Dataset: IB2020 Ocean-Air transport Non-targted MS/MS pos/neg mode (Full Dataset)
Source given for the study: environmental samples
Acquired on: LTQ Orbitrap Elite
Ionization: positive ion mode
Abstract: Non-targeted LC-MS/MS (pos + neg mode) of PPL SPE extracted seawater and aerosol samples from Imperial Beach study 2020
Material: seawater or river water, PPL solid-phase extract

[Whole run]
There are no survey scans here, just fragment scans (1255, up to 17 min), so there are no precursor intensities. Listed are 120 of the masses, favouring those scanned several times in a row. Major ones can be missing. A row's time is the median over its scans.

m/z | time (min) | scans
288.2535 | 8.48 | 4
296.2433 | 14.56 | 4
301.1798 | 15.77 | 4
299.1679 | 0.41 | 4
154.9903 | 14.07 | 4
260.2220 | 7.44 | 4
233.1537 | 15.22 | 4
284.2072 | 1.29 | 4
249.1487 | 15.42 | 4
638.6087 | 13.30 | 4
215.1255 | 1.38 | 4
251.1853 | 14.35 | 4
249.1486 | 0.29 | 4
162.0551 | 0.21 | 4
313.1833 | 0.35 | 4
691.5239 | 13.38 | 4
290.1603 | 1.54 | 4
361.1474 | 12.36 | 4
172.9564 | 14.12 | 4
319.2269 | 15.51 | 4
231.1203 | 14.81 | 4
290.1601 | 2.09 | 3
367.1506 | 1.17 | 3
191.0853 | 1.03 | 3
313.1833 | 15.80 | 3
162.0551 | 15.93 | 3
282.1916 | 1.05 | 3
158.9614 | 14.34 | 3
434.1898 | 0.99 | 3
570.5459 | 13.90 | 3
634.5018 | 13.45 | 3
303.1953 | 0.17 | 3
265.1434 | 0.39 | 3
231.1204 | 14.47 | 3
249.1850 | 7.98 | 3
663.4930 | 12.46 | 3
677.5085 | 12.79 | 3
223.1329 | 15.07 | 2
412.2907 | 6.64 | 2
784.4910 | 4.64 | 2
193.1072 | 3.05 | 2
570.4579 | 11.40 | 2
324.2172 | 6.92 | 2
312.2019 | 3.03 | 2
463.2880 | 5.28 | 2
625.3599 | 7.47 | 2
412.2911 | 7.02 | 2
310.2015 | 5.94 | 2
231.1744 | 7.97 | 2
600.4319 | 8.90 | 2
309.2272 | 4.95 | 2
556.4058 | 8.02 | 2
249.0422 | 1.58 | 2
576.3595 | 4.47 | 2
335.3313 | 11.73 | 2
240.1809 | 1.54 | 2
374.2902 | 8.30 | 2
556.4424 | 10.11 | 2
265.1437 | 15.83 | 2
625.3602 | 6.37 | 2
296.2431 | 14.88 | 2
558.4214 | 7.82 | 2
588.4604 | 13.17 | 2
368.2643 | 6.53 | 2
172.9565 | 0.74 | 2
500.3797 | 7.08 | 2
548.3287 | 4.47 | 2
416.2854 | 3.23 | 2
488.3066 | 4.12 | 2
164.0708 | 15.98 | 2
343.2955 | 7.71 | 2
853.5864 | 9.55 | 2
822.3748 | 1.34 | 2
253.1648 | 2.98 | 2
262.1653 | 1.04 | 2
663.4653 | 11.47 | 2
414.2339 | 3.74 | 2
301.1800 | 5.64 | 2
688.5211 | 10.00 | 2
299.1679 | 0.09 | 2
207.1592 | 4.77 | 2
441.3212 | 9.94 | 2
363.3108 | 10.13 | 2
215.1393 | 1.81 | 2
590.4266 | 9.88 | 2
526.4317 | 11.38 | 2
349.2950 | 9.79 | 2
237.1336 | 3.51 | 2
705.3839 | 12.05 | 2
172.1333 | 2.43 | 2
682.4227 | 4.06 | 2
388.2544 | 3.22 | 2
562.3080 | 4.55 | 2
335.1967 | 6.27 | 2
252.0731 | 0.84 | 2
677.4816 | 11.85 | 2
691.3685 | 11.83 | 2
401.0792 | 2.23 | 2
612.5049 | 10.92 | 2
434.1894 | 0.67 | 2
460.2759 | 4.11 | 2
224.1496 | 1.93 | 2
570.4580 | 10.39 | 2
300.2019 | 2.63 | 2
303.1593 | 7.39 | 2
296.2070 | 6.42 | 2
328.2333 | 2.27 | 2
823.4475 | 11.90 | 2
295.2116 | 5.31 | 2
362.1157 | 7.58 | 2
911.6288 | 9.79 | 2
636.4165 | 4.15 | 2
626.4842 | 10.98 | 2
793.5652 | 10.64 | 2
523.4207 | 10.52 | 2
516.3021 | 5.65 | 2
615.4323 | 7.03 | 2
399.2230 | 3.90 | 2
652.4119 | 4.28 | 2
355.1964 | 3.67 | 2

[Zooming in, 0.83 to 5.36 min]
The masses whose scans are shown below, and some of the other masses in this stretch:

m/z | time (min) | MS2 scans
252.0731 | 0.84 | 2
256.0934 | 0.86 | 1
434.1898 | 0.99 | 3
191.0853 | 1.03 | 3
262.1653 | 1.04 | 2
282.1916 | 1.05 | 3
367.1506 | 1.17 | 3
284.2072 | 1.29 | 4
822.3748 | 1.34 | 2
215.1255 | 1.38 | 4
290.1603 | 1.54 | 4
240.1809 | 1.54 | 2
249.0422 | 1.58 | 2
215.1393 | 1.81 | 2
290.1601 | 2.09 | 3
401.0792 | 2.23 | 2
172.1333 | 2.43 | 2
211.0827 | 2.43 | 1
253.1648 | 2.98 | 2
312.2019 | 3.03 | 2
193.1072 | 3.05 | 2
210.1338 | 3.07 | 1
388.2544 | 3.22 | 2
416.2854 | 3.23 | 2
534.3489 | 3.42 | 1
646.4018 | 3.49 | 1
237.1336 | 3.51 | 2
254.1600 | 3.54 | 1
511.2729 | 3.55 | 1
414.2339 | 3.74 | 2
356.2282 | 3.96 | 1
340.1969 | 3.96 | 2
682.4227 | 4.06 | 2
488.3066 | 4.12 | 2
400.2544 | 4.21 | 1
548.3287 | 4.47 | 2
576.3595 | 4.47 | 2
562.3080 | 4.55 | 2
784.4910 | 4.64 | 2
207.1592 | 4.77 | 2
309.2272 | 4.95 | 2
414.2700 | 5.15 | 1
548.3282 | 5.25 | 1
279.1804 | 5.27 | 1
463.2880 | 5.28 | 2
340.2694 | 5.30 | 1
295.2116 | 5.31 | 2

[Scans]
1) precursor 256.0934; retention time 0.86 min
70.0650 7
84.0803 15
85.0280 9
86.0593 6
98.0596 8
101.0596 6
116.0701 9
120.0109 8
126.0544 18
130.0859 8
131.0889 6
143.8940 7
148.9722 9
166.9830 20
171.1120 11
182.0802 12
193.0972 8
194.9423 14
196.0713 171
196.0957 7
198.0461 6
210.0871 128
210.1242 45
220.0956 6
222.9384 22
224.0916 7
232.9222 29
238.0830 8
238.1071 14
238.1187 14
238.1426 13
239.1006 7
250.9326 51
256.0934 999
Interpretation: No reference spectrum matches. Ranked ion formulas (unconfirmed): C10H14N3O5+, score 0.71. Top candidate: [M+H]+ of C10H13N3O5. Under C10H14N3O5+: fragments: 210.0871 C9H12N3O3+, 196.0713 C8H10N3O3+, 182.0802 C9H12NO3+, 130.0859 C6H12NO2+, 126.0544 C6H8NO2+, 116.0701 C5H10NO2+, 98.0596 C5H8NO+, 85.0280 C4H5O2+, 84.0803 C5H10N+, 70.0650 C4H8N+. Mass differences fit CH2O2 to 210.0871, C2H4O2 to 196.0713.

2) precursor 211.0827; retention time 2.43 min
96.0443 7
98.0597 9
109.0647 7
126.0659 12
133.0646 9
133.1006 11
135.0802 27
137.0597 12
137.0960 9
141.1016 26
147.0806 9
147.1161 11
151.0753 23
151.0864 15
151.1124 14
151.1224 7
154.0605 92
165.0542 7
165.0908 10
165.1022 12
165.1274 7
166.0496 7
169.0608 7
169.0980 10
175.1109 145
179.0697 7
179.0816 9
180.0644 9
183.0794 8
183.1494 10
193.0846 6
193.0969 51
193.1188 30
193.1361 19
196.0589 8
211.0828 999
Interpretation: Ion C8H11N4O3+, likely [M+H]+ of C8H10N4O3; structure open.

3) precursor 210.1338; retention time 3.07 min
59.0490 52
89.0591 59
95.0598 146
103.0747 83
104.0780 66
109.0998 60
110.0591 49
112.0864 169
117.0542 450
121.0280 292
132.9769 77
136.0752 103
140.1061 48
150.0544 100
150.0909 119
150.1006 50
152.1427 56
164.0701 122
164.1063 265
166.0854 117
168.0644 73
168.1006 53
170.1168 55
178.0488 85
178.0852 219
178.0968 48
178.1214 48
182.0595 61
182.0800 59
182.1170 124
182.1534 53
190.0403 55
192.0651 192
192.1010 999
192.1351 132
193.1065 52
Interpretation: Ion formula C8H20NO5+; adduct and structure open. This ion alone may not settle the call.

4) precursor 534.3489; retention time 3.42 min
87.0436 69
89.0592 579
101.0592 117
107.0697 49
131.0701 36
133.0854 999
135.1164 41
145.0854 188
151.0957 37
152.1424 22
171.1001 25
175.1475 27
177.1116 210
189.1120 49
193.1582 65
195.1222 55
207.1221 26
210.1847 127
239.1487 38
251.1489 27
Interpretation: Ion C23H52NO12+, likely [M+NH4]+ of C23H48O12; structure open. Estimated probability 0.94.
Candidates for C23H48O12 [M+NH4]+, with the chance of each:
- 0.17 COCCOCCOCCOCCOCCOCCOCCOCCOCCOCCOCCO
- 0.08 CC(O)COCCOCCOCCOCCOCCOCCOCCOCCOCCOCCO
- 0.75 something else
Assigned peaks:
- 210.1847 C13H24NO+
- 195.1222 C8H19O5+
- 193.1582 C13H21O+
- 189.1120 C9H17O4+
- 177.1116 C8H17O4+
- 145.0854 C7H13O3+
- 135.1164 C10H15+
- 107.0697 C4H11O3+
- 101.0592 C5H9O2+
- 89.0592 C4H9O2+
- 87.0436 C4H7O2+

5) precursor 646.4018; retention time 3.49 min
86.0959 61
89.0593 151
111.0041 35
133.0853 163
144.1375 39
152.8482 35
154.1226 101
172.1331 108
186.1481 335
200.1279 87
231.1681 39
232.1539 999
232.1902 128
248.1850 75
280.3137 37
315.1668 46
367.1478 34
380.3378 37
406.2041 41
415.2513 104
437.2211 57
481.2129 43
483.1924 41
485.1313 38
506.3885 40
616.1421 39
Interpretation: Best ion formula, uncertain: C29H60NO14+. Estimated probability 0.51.
Assigned peaks:
- 415.2513 C18H39O10+
- 248.1850 C12H26NO4+
- 232.1902 C12H26NO3+
- 232.1539 C11H22NO4+
- 200.1279 C10H18NO3+
- 186.1481 C10H20NO2+
- 172.1331 C9H18NO2+
- 154.1226 C9H16NO+
- 89.0593 C4H9O2+
- 86.0959 C5H12N+

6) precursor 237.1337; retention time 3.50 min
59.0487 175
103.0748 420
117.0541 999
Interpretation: Ion C10H21O6+, likely [M+H]+ of C10H20O6; structure open. Estimated probability 0.99. Class: Carboxylic acids and derivatives.
Candidates for C10H20O6 [M+H]+, with the chance of each:
- 0.39 methyl 2-[2-[2-(2-methoxyethoxy)ethoxy]ethoxy]acetate, COCCOCCOCCOCC(=O)OC
- 0.24 2-[2-(2-methoxyethoxy)ethoxy]ethyl 2-methoxyacetate, COCCOCCOCCOC(=O)COC
- 0.37 something else
Assigned peaks:
- 117.0541 C5H9O3+
- 103.0748 C5H11O2+
- 59.0487 C3H7O+

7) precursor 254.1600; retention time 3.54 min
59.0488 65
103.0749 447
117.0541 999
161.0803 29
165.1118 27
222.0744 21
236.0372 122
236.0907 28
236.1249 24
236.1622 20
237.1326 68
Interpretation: Comes out with scan 6, and the two masses fit one molecule, C10H20O6, as [M+H]+ there and [M+NH4]+ here. The ion is then C10H24NO6+.
Candidates for C10H20O6 [M+NH4]+, with the chance of each:
- 0.15 2-[2-(2-methoxyethoxy)ethoxy]ethyl 2-methoxyacetate, COCCOCCOCCOC(=O)COC
- 0.13 methyl 2-[2-[2-(2-methoxyethoxy)ethoxy]ethoxy]acetate, COCCOCCOCCOCC(=O)OC
- 0.12 COCCOCCOCCOC(=O)C(C)O (in silico)
- 0.60 something else
Assigned peaks:
- 237.1326 C10H21O6+
- 117.0541 C5H9O3+
- 103.0749 C5H11O2+
- 59.0488 C3H7O+

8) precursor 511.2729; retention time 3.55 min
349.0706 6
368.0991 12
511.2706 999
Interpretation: Ion formula C21H44NaO12+; adduct and structure open. This ion alone may not settle the call.

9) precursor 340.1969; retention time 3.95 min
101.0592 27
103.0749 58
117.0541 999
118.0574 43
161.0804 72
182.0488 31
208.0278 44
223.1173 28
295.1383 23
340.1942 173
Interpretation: Ion C14H30NO8+, likely [M+NH4]+ of C14H26O8; structure open. Estimated probability 0.96.
Candidates for C14H26O8 [M+NH4]+, with the chance of each:
- 0.20 CCOC(=O)CCOCCOCCOCCOCCC(=O)O
- 0.13 CCOC(=O)CCOCCOCCOCCOCC(=O)OC
- 0.67 something else
Assigned peaks:
- 340.1942 C14H30NO8+ precursor
- 161.0804 C7H13O4+
- 117.0541 C5H9O3+
- 103.0749 C5H11O2+

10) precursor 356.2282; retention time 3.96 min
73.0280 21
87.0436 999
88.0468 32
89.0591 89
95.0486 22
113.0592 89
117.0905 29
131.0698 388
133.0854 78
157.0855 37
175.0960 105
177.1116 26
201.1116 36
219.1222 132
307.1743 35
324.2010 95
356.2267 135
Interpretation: Ion C15H34NO8+, likely [M+NH4]+ of C15H30O8; structure open. Estimated probability 0.81.
Assigned peaks:
- 356.2267 C15H34NO8+ precursor
- 324.2010 C14H30NO7+
- 175.0960 C8H15O4+
- 131.0698 C6H11O3+
- 113.0592 C6H9O2+
- 89.0591 C4H9O2+
- 87.0436 C4H7O2+

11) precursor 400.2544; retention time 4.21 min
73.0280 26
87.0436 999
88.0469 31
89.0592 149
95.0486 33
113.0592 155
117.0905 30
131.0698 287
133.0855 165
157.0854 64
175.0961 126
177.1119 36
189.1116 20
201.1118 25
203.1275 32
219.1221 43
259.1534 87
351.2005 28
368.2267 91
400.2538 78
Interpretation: Ion C17H38NO9+, likely [M+NH4]+ of C17H34O9; structure open. Estimated probability 0.94.
Assigned peaks:
- 400.2538 C17H38NO9+ precursor
- 368.2267 C16H34NO8+
- 219.1221 C10H19O5+
- 175.0961 C8H15O4+
- 157.0854 C8H13O3+
- 131.0698 C6H11O3+
- 113.0592 C6H9O2+
- 89.0592 C4H9O2+
- 87.0436 C4H7O2+

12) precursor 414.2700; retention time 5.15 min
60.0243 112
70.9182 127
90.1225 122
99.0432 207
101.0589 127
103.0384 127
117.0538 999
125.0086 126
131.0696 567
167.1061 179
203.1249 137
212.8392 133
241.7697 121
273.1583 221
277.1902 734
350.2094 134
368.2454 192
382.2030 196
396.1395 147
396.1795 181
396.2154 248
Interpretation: Ion formula C18H40NO9+; adduct and structure open. A better scan would help confirm this.

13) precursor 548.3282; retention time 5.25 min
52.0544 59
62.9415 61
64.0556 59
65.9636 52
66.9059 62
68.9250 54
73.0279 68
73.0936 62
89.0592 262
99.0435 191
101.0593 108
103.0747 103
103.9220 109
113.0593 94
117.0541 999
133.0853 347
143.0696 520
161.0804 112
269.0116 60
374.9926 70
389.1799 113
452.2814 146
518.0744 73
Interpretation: Ion C23H50NO13+, likely [M+NH4]+ of C23H46O13; structure open. Estimated probability 0.94.
Candidates for C23H46O13 [M+NH4]+, with the chance of each:
- 0.10 COC(=O)COCCOCCOCCOCCOCCOCCOCCOCCOCCOCCO
- 0.04 O=C(O)CCOCCOCCOCCOCCOCCOCCOCCOCCOCCOCCO
- 0.86 something else
Assigned peaks:
- 161.0804 C7H13O4+
- 143.0696 C7H11O3+
- 117.0541 C5H9O3+
- 113.0593 C6H9O2+
- 103.0747 C5H11O2+
- 101.0593 C5H9O2+
- 99.0435 C5H7O2+
- 89.0592 C4H9O2+
- 73.0279 C3H5O2+

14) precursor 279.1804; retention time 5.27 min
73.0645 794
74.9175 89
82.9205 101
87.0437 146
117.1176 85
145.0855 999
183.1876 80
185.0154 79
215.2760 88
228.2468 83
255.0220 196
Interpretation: Ion C13H27O6+, likely [M+H]+ of C13H26O6; structure open. A better scan would help confirm this. Estimated probability 0.80.
Assigned peaks:
- 145.0855 C7H13O3+
- 87.0437 C4H7O2+
- 73.0645 C4H9O+

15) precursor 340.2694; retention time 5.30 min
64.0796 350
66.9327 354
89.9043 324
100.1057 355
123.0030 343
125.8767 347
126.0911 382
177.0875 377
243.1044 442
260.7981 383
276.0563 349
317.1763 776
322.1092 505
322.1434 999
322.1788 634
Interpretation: Ion formula C16H38NO6+; adduct and structure open. A better scan would help confirm this.

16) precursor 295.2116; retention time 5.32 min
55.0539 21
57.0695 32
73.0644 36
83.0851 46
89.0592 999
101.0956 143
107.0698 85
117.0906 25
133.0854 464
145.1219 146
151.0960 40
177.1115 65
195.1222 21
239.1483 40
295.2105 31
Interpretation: [M+H]+ of C14H30O6, probably 2-[2-[2-[2-(2-butoxyethoxy)ethoxy]ethoxy]ethoxy]ethanol, CCCCOCCOCCOCCOCCOCCO. Estimated probability 0.70. Class: Organooxygen compounds.
Candidates for C14H30O6 [M+H]+, with the chance of each:
- 0.70 2-[2-[2-[2-(2-butoxyethoxy)ethoxy]ethoxy]ethoxy]ethanol, CCCCOCCOCCOCCOCCOCCO
- 0.30 something else
Assigned peaks:
- 295.2105 C14H31O6+ precursor
- 239.1483 C10H23O6+ from *OCCOCCOCCOCCOCCO
- 177.1115 C8H17O4+ from *CCOCCOCCOCCO
- 145.1219 C8H17O2+ from *CCOCCOCCCC
- 107.0698 C4H11O3+ from *OCCOCCO
- 101.0956 C6H13O+ from *CCOCCCC
- 89.0592 C4H9O2+ from *CCOCCO
- 83.0851 C6H11+

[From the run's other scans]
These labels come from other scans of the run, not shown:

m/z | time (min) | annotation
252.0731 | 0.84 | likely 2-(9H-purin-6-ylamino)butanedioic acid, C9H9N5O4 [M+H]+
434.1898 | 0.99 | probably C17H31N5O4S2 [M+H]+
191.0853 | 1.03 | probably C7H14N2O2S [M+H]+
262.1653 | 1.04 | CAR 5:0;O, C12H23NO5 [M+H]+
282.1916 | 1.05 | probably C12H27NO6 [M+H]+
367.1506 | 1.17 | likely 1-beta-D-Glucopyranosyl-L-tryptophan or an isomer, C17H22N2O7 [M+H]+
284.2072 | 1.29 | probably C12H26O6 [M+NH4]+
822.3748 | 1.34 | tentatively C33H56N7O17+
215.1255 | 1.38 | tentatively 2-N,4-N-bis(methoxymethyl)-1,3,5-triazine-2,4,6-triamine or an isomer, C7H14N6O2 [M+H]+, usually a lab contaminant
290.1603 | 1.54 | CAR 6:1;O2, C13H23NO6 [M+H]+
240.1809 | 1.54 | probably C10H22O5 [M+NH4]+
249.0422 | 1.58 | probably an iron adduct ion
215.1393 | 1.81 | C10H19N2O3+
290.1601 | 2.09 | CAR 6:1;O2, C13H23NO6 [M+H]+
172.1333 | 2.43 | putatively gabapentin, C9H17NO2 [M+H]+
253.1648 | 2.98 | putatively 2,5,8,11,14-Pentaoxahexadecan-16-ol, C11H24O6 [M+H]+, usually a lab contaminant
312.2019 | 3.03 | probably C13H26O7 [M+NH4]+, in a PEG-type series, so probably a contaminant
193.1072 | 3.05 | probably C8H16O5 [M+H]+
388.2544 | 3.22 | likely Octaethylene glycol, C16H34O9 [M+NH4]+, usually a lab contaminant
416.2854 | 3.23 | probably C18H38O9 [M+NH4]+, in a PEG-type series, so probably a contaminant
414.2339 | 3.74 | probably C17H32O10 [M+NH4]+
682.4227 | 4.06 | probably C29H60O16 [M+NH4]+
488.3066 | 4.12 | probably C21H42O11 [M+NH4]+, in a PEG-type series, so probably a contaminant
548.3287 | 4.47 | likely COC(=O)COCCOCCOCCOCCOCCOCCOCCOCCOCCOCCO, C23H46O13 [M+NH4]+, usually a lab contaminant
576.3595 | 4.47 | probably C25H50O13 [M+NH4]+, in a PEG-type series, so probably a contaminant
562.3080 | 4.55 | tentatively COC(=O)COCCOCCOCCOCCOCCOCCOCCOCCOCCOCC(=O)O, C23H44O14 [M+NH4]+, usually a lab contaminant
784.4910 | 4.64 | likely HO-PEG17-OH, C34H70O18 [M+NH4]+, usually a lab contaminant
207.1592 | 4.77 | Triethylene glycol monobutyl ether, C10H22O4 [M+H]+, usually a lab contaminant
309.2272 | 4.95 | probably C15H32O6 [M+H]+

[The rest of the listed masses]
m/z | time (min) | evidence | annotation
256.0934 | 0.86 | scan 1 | unknown
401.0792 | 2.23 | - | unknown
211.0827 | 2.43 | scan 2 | probably C8H10N4O3 [M+H]+
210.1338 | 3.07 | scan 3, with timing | probably [M+NH4]+ of the molecule that gives 193.1072 (C8H16O5)
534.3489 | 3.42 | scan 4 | probably C23H48O12 [M+NH4]+
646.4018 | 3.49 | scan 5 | tentatively C29H60NO14+
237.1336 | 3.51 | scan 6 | probably C10H20O6 [M+H]+
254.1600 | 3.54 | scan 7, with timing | probably [M+NH4]+ of the molecule that gives 237.1336 (C10H20O6)
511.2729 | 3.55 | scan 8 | probably C21H44NaO12+
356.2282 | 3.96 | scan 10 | probably C15H30O8 [M+NH4]+, in a PEG-type series, so probably a contaminant
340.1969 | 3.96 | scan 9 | probably C14H26O8 [M+NH4]+
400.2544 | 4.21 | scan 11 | probably C17H34O9 [M+NH4]+, in a PEG-type series, so probably a contaminant
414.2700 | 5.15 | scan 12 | probably C18H40NO9+
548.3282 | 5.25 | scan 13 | probably C23H46O13 [M+NH4]+
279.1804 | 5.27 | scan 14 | probably C13H26O6 [M+H]+
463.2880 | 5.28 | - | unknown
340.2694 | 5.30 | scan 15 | probably C16H38NO6+
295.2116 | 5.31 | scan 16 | likely 2-[2-[2-[2-(2-butoxyethoxy)ethoxy]ethoxy]ethoxy]ethanol, C14H30O6 [M+H]+, usually a lab contaminant

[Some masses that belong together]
- At 3.05 min, 2 masses probably come from one molecule, C8H16O5: 193.1072 [M+H]+ and 210.1338 [M+NH4]+.
- At 3.51 min, 2 masses probably come from one molecule, C10H20O6: 237.1336 [M+H]+ and 254.1600 [M+NH4]+.